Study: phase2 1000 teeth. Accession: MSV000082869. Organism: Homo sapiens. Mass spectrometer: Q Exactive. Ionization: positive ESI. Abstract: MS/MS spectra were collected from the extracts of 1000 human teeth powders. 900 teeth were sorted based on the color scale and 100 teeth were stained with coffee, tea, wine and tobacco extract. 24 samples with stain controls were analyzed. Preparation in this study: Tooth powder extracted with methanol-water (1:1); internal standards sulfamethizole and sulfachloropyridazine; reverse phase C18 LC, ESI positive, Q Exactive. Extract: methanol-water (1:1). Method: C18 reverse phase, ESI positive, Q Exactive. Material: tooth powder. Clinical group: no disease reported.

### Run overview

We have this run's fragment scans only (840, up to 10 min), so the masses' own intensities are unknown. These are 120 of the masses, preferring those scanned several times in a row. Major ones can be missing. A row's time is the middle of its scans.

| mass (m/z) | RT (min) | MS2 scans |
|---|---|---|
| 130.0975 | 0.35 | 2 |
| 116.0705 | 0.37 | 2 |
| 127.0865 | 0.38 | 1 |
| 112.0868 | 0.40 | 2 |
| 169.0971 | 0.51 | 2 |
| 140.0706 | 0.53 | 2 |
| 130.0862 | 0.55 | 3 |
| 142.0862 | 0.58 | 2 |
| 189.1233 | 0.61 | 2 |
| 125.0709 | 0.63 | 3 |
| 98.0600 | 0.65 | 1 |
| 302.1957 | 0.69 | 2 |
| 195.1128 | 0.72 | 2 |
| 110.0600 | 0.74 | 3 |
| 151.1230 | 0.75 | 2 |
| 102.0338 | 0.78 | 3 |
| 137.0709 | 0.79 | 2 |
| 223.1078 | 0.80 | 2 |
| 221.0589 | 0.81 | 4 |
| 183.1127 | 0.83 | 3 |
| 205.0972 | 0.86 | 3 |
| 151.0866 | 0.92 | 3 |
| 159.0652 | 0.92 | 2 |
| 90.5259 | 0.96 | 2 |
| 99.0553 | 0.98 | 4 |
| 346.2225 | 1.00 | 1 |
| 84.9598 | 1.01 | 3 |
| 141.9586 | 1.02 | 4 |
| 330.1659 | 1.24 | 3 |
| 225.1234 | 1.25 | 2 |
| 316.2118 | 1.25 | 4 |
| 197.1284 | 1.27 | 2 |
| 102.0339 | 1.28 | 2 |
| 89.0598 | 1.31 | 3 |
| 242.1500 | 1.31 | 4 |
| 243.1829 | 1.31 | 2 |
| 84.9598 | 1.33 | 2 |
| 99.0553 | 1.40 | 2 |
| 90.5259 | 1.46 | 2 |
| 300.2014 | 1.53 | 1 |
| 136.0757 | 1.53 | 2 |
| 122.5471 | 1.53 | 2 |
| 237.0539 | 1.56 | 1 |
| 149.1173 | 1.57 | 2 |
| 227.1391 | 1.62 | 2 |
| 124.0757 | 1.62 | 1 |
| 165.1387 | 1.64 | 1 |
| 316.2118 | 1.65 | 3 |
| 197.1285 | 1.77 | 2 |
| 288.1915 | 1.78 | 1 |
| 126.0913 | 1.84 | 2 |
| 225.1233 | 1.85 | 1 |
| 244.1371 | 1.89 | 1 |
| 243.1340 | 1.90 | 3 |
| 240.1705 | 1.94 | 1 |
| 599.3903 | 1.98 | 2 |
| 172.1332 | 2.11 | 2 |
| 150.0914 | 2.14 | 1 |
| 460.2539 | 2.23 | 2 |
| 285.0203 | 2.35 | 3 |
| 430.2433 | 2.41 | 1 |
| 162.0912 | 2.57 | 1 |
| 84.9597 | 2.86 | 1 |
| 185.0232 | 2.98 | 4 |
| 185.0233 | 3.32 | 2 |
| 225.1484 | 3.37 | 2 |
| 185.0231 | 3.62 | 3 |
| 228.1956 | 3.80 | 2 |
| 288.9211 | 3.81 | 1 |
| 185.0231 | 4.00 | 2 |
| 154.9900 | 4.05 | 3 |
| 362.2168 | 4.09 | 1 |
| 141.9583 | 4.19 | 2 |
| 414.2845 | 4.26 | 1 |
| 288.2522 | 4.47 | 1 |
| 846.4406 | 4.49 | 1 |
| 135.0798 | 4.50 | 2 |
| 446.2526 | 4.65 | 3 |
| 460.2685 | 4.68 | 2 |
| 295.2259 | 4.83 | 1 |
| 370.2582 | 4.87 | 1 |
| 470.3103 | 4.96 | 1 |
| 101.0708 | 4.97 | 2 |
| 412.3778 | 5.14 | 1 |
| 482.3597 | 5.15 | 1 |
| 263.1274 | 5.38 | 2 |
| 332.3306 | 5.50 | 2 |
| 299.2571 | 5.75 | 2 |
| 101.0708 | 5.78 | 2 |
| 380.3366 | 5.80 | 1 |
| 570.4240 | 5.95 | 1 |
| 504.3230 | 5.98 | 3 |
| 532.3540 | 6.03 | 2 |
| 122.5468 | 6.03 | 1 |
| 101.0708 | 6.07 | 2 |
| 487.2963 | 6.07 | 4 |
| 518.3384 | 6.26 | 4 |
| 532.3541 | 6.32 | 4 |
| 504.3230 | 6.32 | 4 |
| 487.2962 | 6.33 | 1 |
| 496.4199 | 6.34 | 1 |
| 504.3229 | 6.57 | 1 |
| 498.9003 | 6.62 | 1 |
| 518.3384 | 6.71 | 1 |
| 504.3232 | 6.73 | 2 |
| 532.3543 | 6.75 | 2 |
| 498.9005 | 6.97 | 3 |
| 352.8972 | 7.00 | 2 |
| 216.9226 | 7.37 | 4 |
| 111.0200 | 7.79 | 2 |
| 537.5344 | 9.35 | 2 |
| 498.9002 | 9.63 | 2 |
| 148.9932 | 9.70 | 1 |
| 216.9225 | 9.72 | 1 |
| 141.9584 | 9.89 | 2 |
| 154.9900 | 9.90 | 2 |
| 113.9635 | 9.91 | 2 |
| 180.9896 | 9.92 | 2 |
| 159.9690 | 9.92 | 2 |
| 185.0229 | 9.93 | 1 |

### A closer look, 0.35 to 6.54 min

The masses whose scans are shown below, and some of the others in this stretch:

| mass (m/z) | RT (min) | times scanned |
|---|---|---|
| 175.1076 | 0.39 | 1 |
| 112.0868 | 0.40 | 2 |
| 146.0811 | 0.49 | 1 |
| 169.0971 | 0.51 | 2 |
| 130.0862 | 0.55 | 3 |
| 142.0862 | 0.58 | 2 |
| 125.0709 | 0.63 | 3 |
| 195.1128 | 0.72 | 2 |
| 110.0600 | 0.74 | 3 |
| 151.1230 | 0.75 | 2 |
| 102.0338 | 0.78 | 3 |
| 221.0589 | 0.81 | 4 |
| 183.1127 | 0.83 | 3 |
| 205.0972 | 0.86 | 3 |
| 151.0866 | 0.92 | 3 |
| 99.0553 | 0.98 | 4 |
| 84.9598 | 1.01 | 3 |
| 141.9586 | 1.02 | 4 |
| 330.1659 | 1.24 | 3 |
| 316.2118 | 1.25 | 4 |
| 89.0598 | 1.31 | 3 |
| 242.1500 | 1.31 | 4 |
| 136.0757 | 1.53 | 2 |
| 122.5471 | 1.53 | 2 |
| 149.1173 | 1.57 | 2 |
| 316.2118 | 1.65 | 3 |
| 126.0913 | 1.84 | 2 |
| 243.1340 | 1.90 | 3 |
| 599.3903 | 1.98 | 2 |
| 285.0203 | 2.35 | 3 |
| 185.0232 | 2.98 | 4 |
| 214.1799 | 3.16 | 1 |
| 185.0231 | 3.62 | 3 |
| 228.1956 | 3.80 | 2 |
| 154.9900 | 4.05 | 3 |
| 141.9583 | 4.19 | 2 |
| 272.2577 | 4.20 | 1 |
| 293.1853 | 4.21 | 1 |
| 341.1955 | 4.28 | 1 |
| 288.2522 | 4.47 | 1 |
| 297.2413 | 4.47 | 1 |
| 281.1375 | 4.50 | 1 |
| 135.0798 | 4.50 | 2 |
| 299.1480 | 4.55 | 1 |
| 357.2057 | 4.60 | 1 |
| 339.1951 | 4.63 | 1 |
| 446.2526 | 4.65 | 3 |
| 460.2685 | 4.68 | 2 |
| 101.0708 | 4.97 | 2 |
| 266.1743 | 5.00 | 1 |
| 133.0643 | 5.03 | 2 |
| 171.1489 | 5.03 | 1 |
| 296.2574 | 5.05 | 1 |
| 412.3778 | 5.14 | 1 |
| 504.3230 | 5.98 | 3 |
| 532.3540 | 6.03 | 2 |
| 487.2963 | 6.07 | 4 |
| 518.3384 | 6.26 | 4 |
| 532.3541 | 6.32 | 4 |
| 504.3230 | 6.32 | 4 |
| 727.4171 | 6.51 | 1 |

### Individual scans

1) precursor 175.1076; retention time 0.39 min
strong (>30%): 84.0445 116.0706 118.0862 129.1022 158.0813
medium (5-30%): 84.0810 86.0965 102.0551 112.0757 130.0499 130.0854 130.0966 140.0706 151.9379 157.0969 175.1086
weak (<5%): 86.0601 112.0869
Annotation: Ion C7H15N2O3+, likely [M+H]+ of C7H14N2O3; structure open. (p = 0.99). Likely class: Carboxylic acids and derivatives.
Peak assignments: m/z 84.0445 C4H6NO+ (loss of C3H9NO2); m/z 84.0810 C5H10N+ (loss of C2H5NO3); m/z 86.0601 C4H8NO+ (loss of C3H7NO2); m/z 86.0965 C5H12N+ (loss of C2H3NO3); m/z 102.0551 C4H8NO2+ (loss of C3H7NO); m/z 112.0757 C6H10NO+ (loss of CH5NO2); m/z 116.0706 C5H10NO2+ (loss of C2H5NO); m/z 118.0862 C5H12NO2+ (loss of C2H3NO); m/z 129.1022 C6H13N2O+ (loss of CH2O2); m/z 130.0499 C5H8NO3+ (loss of C2H7N); m/z 130.0854 C6H12NO2+ (loss of CH3NO); m/z 140.0706 C7H10NO2+ (loss of H2O + NH3); m/z 157.0969 C7H13N2O2+ (loss of H2O); m/z 158.0813 C7H12NO3+ (loss of NH3); m/z 175.1086 C7H15N2O3+ (precursor)
Ranked candidates for C7H14N2O3 [M+H]+: Theanine, CCNC(=O)CCC(N)C(=O)O, p=19%; not listed, p=81%

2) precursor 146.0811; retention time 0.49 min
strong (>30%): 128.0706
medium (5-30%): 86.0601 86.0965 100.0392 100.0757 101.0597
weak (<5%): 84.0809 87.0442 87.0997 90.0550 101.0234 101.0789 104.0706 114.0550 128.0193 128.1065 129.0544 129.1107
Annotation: Tentative: N-butyrylglycine (C6H11NO3, [M+H]+), CCCC(=O)NCC(=O)O, or a close isomer. Compound class: Organic acids and derivatives / Carboxylic acids and derivatives.
Peak assignments: m/z 84.0809 C5H10N+ (loss of CH2O3); m/z 86.0601 C4H8NO+ (loss of C2H4O2); m/z 87.0442 C4H7O2+ (loss of C2H5NO); m/z 90.0550 C3H8NO2+ (loss of C3H4O); m/z 100.0392 C4H6NO2+ (loss of C2H6O); m/z 100.0757 C5H10NO+ (loss of CH2O2); m/z 101.0597 C5H9O2+ (loss of CH3NO); m/z 104.0706 C4H10NO2+ (loss of C2H2O); m/z 128.0706 C6H10NO2+ (loss of H2O); m/z 129.0544 C6H9O3+ (loss of NH3)

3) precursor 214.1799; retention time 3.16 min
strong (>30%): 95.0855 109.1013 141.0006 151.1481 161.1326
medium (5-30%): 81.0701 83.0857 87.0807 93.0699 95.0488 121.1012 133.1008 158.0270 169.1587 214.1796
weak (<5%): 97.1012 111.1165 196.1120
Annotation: The ion is C12H24NO2+. (p = 0.99).
Peak assignments: m/z 81.0701 C6H9+ (loss of C6H15NO2); m/z 83.0857 C6H11+ (loss of C6H13NO2); m/z 87.0807 C5H11O+ (loss of C7H13NO); m/z 93.0699 C7H9+; m/z 95.0488 C6H7O+; m/z 95.0855 C7H11+ (loss of C5H13NO2); m/z 97.1012 C7H13+ (loss of C5H11NO2); m/z 109.1013 C8H13+ (loss of C4H11NO2); m/z 111.1165 C8H15+ (loss of C4H9NO2); m/z 121.1012 C9H13+; m/z 133.1008 C10H13+; m/z 151.1481 C11H19+ (loss of CH5NO2); m/z 161.1326 C12H17+ (loss of 2 H2O + NH3); m/z 169.1587 C11H21O+ (loss of CH3NO); m/z 214.1796 C12H24NO2+ (precursor)

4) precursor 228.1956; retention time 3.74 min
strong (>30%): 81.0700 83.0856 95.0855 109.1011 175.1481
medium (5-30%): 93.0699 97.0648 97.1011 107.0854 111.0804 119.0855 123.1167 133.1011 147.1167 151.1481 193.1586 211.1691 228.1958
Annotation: The ion is C13H26NO2+. (p = 1.00).
Peak assignments: m/z 81.0700 C6H9+ (loss of C7H17NO2); m/z 83.0856 C6H11+ (loss of C7H15NO2); m/z 93.0699 C7H9+; m/z 95.0855 C7H11+ (loss of C6H15NO2); m/z 97.0648 C6H9O+ (loss of C7H17NO); m/z 97.1011 C7H13+ (loss of C6H13NO2); m/z 107.0854 C8H11+; m/z 109.1011 C8H13+ (loss of C5H13NO2); m/z 111.0804 C7H11O+ (loss of C6H15NO); m/z 119.0855 C9H11+; m/z 123.1167 C9H15+ (loss of C4H11NO2); m/z 133.1011 C10H13+; m/z 147.1167 C11H15+; m/z 151.1481 C11H19+ (loss of C2H7NO2); m/z 175.1481 C13H19+ (loss of 2 H2O + NH3); m/z 193.1586 C13H21O+ (loss of H2O + NH3); m/z 211.1691 C13H23O2+ (loss of NH3); m/z 228.1958 C13H26NO2+ (precursor)

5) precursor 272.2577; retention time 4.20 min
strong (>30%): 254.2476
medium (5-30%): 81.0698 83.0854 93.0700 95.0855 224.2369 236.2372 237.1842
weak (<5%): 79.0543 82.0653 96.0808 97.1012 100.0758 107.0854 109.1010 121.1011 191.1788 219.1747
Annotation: Ion C16H34NO2+, likely [M+H]+ of C16H33NO2; structure open. (p = 0.99).
Peak assignments: m/z 79.0543 C6H7+; m/z 81.0698 C6H9+; m/z 83.0854 C6H11+ (loss of C10H23NO2); m/z 93.0700 C7H9+; m/z 95.0855 C7H11+; m/z 107.0854 C8H11+; m/z 109.1010 C8H13+; m/z 224.2369 C15H30N+ (loss of CH4O2); m/z 236.2372 C16H30N+ (loss of 2 H2O); m/z 254.2476 C16H32NO+ (loss of H2O)

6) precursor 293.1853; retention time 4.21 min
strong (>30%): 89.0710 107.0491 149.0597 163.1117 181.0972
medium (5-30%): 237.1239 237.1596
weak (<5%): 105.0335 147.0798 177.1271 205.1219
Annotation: Ion C16H25N2O3+, likely [M+H]+ of C16H24N2O3; structure open. (p = 0.94). Likely class: Benzene and substituted derivatives.
Peak assignments: m/z 89.0710 C3H9N2O+; m/z 107.0491 C7H7O+ (loss of C9H18N2O2); m/z 149.0597 C9H9O2+ (loss of C7H16N2O); m/z 163.1117 C11H15O+ (loss of C5H10N2O2); m/z 181.0972 C9H13N2O2+ (loss of C7H12O); m/z 237.1239 C12H17N2O3+ (loss of C4H8); m/z 237.1596 C13H21N2O2+ (loss of C3H4O)
Ranked candidates for C16H24N2O3 [M+H]+: CCC(=O)NNC(=O)CCc1ccc(O)c(C(C)(C)C)c1 (in silico), p=19%; not listed, p=81%

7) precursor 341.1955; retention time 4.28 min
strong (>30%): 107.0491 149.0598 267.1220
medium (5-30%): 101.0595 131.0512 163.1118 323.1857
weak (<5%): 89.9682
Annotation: The ion is C18H29O6+. (p = 1.00). Likely class: Benzene and substituted derivatives.
Peak assignments: m/z 101.0595 C5H9O2+; m/z 107.0491 C7H7O+; m/z 149.0598 C9H9O2+ (loss of C9H20O4); m/z 163.1118 C11H15O+ (loss of C7H14O5); m/z 267.1220 C14H19O5+ (loss of C4H10O); m/z 323.1857 C18H27O5+ (loss of H2O)

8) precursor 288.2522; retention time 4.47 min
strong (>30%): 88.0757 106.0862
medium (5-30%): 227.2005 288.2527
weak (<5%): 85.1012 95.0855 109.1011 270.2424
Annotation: Lauryl diethanolamide, CCCCCCCCCCCC(=O)N(CCO)CCO or a close isomer (C16H33NO3, [M+H]+). (p = 0.99).
Peak assignments: m/z 88.0757 C4H10NO+; m/z 106.0862 C4H12NO2+ (loss of C12H22O); m/z 227.2005 C14H27O2+ (loss of C2H7NO); m/z 270.2424 C16H32NO2+ (loss of H2O); m/z 288.2527 C16H34NO3+ (precursor)
Ranked candidates for C16H33NO3 [M+H]+: Lauryl diethanolamide, CCCCCCCCCCCC(=O)N(CCO)CCO, p=16%; not listed, p=84%

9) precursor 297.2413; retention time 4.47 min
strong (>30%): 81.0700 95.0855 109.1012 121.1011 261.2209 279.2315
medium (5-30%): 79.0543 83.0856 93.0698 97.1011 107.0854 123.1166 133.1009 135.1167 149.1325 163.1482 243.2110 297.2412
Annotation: The ion is C18H33O3+. (p = 1.00).
Peak assignments: m/z 79.0543 C6H7+; m/z 81.0700 C6H9+; m/z 83.0856 C6H11+; m/z 93.0698 C7H9+; m/z 95.0855 C7H11+; m/z 97.1011 C7H13+; m/z 107.0854 C8H11+ (loss of C10H22O3); m/z 109.1012 C8H13+ (loss of C10H20O3); m/z 121.1011 C9H13+ (loss of C9H20O3); m/z 123.1166 C9H15+ (loss of C9H18O3); m/z 133.1009 C10H13+; m/z 135.1167 C10H15+ (loss of C8H18O3); m/z 149.1325 C11H17+ (loss of C7H16O3); m/z 163.1482 C12H19+ (loss of C6H14O3); m/z 243.2110 C18H27+ (loss of 3 H2O); m/z 261.2209 C18H29O+ (loss of 2 H2O); m/z 279.2315 C18H31O2+ (loss of H2O); m/z 297.2412 C18H33O3+ (precursor)

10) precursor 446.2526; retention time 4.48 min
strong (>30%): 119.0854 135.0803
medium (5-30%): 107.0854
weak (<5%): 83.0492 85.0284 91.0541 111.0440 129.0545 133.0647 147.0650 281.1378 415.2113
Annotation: Ion C25H36NO6+, likely [M+NH4]+ of C25H32O6; structure open. (p = 0.90).
Peak assignments: m/z 107.0854 C8H11+; m/z 119.0854 C9H11+; m/z 135.0803 C9H11O+; m/z 415.2113 C24H31O6+ (loss of CH5N)
Ranked candidates for C25H32O6 [M+NH4]+: Cc1ccc(C2OC(C(O)CO)C3OC(c4ccc(C)c(C)c4)OC(C)C3O2)cc1C, p=13%; Cc1ccc(C2OC3COC(c4ccc(C(C)C)cc4)OC3C(C(O)CO)O2)cc1C, p=9%; Cc1ccc(C2OCC3OC(c4ccc(C(C)C)cc4)OC(C(O)CO)C3O2)cc1C, p=5%; not listed, p=73%

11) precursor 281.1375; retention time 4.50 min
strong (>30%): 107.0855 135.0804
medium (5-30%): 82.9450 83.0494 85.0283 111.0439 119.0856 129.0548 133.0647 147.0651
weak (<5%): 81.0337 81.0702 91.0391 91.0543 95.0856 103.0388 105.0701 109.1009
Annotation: The ion is C15H21O5+. (p = 0.99).
Peak assignments: m/z 83.0494 C5H7O+ (loss of C10H14O4); m/z 85.0283 C4H5O2+ (loss of C11H16O3); m/z 91.0391 C3H7O3+ (loss of C12H14O2); m/z 107.0855 C8H11+ (loss of C7H10O5); m/z 111.0439 C6H7O2+ (loss of C9H14O3); m/z 119.0856 C9H11+ (loss of C6H10O5); m/z 129.0548 C6H9O3+ (loss of C9H12O2); m/z 133.0647 C9H9O+ (loss of C6H12O4); m/z 135.0804 C9H11O+ (loss of C6H10O4); m/z 147.0651 C6H11O4+ (loss of C9H10O)
Ranked candidates for C15H22O6 [M+H-H2O]+: Cc1ccc(C2OC(CO)C(O)C(C(O)CO)O2)cc1C, p=9%; Cc1ccc(C2OCC(O)C(C(O)C(O)CO)O2)c(C)c1, p=5%; not listed, p=86%

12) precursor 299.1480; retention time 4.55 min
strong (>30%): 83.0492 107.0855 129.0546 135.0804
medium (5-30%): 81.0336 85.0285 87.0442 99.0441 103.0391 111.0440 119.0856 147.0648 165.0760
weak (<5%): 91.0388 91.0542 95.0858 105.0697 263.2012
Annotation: Ion C15H23O6+, likely [M+H]+ of C15H22O6; structure open. (p = 0.98).
Peak assignments: m/z 81.0336 C5H5O+; m/z 83.0492 C5H7O+; m/z 85.0285 C4H5O2+; m/z 87.0442 C4H7O2+; m/z 91.0542 C7H7+; m/z 99.0441 C5H7O2+; m/z 103.0391 C4H7O3+ (loss of C11H16O3); m/z 107.0855 C8H11+ (loss of C7H12O6); m/z 111.0440 C6H7O2+ (loss of C9H16O4); m/z 119.0856 C9H11+ (loss of C6H12O6); m/z 129.0546 C6H9O3+ (loss of C9H14O3); m/z 135.0804 C9H11O+ (loss of C6H12O5); m/z 147.0648 C6H11O4+ (loss of C9H12O2); m/z 165.0760 C6H13O5+ (loss of C9H10O)
Ranked candidates for C15H22O6 [M+H]+: Cc1ccc(C2OCC(O)C(C(O)C(O)CO)O2)cc1C, p=11%; Cc1ccc(C2OC(CO)C(O)C(C(O)CO)O2)cc1C, p=8%; Cc1ccc(C2OCC(O)C(C(O)C(O)CO)O2)c(C)c1, p=6%; not listed, p=75%

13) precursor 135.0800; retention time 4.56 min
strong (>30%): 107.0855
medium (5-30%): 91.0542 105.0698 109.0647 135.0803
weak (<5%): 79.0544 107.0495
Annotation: The ion is C9H11O+. (p = 1.00). Likely class: Benzene and substituted derivatives.
Peak assignments: m/z 91.0542 C7H7+ (loss of C2H4O); m/z 105.0698 C8H9+ (loss of CH2O); m/z 107.0855 C8H11+ (loss of CO); m/z 109.0647 C7H9O+ (loss of C2H2); m/z 135.0803 C9H11O+ (precursor)

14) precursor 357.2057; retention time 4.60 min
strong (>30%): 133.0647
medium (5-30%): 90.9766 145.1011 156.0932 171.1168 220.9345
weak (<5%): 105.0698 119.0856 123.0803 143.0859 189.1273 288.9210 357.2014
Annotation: The ion is C22H29O4+. (p = 0.98). Likely class: Benzene and substituted derivatives.
Peak assignments: m/z 133.0647 C9H9O+; m/z 145.1011 C11H13+; m/z 171.1168 C13H15+ (loss of C9H14O4)

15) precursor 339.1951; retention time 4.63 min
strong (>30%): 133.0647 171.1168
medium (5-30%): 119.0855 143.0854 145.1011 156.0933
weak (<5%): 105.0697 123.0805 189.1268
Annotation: The ion is C22H27O3+. (p = 1.00).
Peak assignments: m/z 119.0855 C9H11+; m/z 133.0647 C9H9O+; m/z 143.0854 C11H11+ (loss of C11H16O3); m/z 145.1011 C11H13+ (loss of C11H14O3); m/z 156.0933 C12H12+•; m/z 171.1168 C13H15+ (loss of C9H12O3); m/z 189.1268 C13H17O+ (loss of C9H10O2)

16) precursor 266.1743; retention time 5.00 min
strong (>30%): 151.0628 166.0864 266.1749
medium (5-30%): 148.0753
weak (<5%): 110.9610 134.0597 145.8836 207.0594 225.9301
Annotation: Ion C15H24NO3+, likely [M+H]+ of C15H23NO3; structure open. (p = 1.00). Likely class: Benzene and substituted derivatives.
Peak assignments: m/z 148.0753 C9H10NO+ (loss of C6H14O2); m/z 151.0628 C8H9NO2+•; m/z 166.0864 C9H12NO2+ (loss of C6H12O); m/z 266.1749 C15H24NO3+ (precursor)
Ranked candidates for C15H23NO3 [M+H]+: 2-butoxyethyl 4-(dimethylamino)benzoate, CCCCOCCOC(=O)c1ccc(N(C)C)cc1, p=46%; 6-hydroxyhexyl 4-(dimethylamino)benzoate, CN(C)c1ccc(C(=O)OCCCCCCO)cc1, p=23%; not listed, p=31%

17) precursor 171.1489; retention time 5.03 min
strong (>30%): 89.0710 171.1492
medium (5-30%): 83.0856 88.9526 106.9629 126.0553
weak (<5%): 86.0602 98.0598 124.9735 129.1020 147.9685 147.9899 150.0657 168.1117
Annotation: Ion C9H19N2O+, likely [M+H]+ of C9H18N2O; structure open. (p = 0.95).
Peak assignments: m/z 83.0856 C6H11+ (loss of C3H8N2O); m/z 86.0602 C4H8NO+ (loss of C5H11N); m/z 89.0710 C3H9N2O+ (loss of C6H10); m/z 171.1492 C9H19N2O+ (precursor)
Ranked candidates for C9H18N2O [M+H]+: 2-amino-N-cyclohexylpropanamide, CC(N)C(=O)NC1CCCCC1, p=14%; 1-Cyclohexyl-3-ethylurea, CCNC(=O)NC1CCCCC1, p=6%; not listed, p=80%

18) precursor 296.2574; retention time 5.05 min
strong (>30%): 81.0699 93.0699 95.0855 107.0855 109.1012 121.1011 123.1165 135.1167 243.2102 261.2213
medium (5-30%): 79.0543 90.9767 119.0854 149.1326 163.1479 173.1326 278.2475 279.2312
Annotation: The ion is C18H34NO2+. (p = 1.00).
Peak assignments: m/z 79.0543 C6H7+; m/z 81.0699 C6H9+; m/z 93.0699 C7H9+; m/z 95.0855 C7H11+; m/z 107.0855 C8H11+ (loss of C10H23NO2); m/z 109.1012 C8H13+ (loss of C10H21NO2); m/z 119.0854 C9H11+; m/z 121.1011 C9H13+ (loss of C9H21NO2); m/z 123.1165 C9H15+ (loss of C9H19NO2); m/z 135.1167 C10H15+ (loss of C8H19NO2); m/z 149.1326 C11H17+ (loss of C7H17NO2); m/z 163.1479 C12H19+ (loss of C6H15NO2); m/z 243.2102 C18H27+ (loss of 2 H2O + NH3); m/z 261.2213 C18H29O+ (loss of H2O + NH3); m/z 278.2475 C18H32NO+ (loss of H2O); m/z 279.2312 C18H31O2+ (loss of NH3)

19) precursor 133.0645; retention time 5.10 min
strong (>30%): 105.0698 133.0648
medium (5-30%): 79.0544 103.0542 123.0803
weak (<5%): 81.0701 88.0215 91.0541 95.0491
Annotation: The ion is C9H9O+. (p = 1.00). Likely class: Benzene and substituted derivatives.
Peak assignments: m/z 79.0544 C6H7+ (loss of C3H2O); m/z 95.0491 C6H7O+ (loss of C3H2); m/z 103.0542 C8H7+ (loss of CH2O); m/z 105.0698 C8H9+ (loss of CO); m/z 133.0648 C9H9O+ (precursor)

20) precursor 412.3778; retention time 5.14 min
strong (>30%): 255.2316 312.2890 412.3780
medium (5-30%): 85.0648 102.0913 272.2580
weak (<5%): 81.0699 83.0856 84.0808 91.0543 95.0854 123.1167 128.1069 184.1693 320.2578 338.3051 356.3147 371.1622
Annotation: Ion C25H50NO3+, likely [M+H]+ of C25H49NO3; structure open. (p = 0.90).
Peak assignments: m/z 84.0808 C5H10N+; m/z 85.0648 C5H9O+; m/z 102.0913 C5H12NO+; m/z 123.1167 C9H15+; m/z 255.2316 C16H31O2+ (loss of C9H19NO); m/z 272.2580 C16H34NO2+ (loss of C9H16O); m/z 312.2890 C19H38NO2+ (loss of C6H12O); m/z 412.3780 C25H50NO3+ (precursor)
Ranked candidates for C25H49NO3 [M+H]+: CCCCCCCCCCCCCC(=O)OCCN1C(C)(C)CC(O)CC1(C)C (in silico), p=18%; not listed, p=82%

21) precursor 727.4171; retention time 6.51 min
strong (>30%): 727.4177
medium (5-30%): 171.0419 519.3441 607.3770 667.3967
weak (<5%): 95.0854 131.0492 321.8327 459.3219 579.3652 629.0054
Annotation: Ion C43H60NaO8+, likely [M+Na]+ of C43H60O8; structure open. (p = 0.98). Likely class: Prenol lipids.
Peak assignments: m/z 131.0492 C9H7O+; m/z 171.0419 C9H8NaO2+; m/z 667.3967 C41H56NaO6+ (loss of C2H4O2); m/z 727.4177 C43H60NaO8+ (precursor)
Ranked candidates for C43H60O8 [M+Na]+: CC(=O)OC1CC(C2CCC34CC23CCC2C3(C)CCC(OC(=O)C=Cc5ccccc5)C(C)(C)C3CC(OC(C)=O)C24C)COC1C(C)(C)O, p=27%; CC(=O)OC1CC2C(C)(C)C(OC(=O)C=Cc3ccccc3)CCC2(C)C2CCC34CC3(CCC4C3COC(C(C)(C)OC(C)=O)C(O)C3)C12C (in silico), p=3%; CC(=O)OC1OC(C(OC(C)=O)C(C)(C)O)CC1C1CCC23CC12CCC1C2(C)CCC(OC(=O)C=Cc4ccccc4)C(C)(C)C2CCC13C (in silico), p=3%; not listed, p=67%

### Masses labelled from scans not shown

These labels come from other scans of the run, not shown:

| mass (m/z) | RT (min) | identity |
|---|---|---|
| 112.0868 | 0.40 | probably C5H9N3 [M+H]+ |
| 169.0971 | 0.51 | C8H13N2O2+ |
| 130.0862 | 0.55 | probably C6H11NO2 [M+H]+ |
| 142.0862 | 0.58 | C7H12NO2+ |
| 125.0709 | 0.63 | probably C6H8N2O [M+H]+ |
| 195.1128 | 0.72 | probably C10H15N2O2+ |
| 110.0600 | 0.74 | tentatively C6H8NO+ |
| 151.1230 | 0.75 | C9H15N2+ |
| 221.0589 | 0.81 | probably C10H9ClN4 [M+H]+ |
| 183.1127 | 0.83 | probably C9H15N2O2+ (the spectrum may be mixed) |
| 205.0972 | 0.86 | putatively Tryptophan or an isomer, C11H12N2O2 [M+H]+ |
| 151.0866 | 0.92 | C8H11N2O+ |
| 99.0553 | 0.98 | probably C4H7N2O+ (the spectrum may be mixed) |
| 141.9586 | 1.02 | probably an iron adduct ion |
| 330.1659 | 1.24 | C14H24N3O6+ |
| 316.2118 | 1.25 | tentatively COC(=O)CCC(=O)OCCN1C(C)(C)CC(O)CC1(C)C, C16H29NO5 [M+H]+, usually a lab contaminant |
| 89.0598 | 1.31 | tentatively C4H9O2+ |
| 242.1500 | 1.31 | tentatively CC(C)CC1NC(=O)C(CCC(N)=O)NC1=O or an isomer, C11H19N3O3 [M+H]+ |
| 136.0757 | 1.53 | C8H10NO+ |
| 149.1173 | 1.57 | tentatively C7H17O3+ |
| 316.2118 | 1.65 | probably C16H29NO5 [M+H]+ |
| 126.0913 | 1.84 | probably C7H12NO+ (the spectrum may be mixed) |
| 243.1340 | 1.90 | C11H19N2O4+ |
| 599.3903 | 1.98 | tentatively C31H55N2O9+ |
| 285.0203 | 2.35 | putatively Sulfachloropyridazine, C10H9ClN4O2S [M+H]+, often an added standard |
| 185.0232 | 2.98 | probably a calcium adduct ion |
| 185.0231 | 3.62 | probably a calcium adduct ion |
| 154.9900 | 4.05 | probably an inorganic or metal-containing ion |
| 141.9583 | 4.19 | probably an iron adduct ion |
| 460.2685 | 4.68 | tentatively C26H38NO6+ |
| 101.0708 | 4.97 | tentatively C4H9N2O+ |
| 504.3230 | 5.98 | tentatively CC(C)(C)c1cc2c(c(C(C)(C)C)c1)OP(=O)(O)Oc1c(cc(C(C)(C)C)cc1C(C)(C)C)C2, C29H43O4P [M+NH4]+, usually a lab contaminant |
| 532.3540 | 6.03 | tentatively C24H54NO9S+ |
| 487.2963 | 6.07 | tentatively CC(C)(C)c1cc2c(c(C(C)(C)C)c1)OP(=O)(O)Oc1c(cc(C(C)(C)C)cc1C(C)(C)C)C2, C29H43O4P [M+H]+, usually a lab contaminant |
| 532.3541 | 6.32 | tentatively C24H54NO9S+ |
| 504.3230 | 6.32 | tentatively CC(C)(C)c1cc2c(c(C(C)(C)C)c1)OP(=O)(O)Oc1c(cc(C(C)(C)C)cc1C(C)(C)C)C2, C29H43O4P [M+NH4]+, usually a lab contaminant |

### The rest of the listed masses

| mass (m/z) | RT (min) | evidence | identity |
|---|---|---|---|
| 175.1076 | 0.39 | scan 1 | probably C7H14N2O3 [M+H]+ |
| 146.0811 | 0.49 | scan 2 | tentatively N-butyrylglycine or an isomer, C6H11NO3 [M+H]+ |
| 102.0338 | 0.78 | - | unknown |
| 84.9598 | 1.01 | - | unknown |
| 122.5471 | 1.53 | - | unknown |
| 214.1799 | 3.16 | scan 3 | C12H24NO2+ |
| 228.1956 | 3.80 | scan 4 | C13H26NO2+ |
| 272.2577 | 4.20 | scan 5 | probably C16H33NO2 [M+H]+ |
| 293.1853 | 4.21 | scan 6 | probably C16H24N2O3 [M+H]+ |
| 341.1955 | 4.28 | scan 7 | C18H29O6+ |
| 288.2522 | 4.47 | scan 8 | Lauryl diethanolamide or an isomer, C16H33NO3 [M+H]+, usually a lab contaminant |
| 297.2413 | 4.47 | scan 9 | C18H33O3+ |
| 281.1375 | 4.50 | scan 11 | C15H21O5+ |
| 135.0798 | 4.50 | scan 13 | C9H11O+ |
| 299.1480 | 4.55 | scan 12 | probably C15H22O6 [M+H]+ |
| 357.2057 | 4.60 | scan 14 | C22H29O4+ |
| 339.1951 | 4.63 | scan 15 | C22H27O3+ |
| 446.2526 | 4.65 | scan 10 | probably C25H32O6 [M+NH4]+ |
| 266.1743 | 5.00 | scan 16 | probably C15H23NO3 [M+H]+ |
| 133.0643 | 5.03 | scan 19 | C9H9O+ |
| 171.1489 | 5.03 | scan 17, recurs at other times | probably C9H18N2O [M+H]+ (perhaps background, or a peak's tail) |
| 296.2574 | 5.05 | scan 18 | C18H34NO2+ |
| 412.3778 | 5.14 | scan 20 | probably C25H49NO3 [M+H]+ |
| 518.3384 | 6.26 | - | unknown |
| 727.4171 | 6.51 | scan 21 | probably C43H60O8 [M+Na]+ |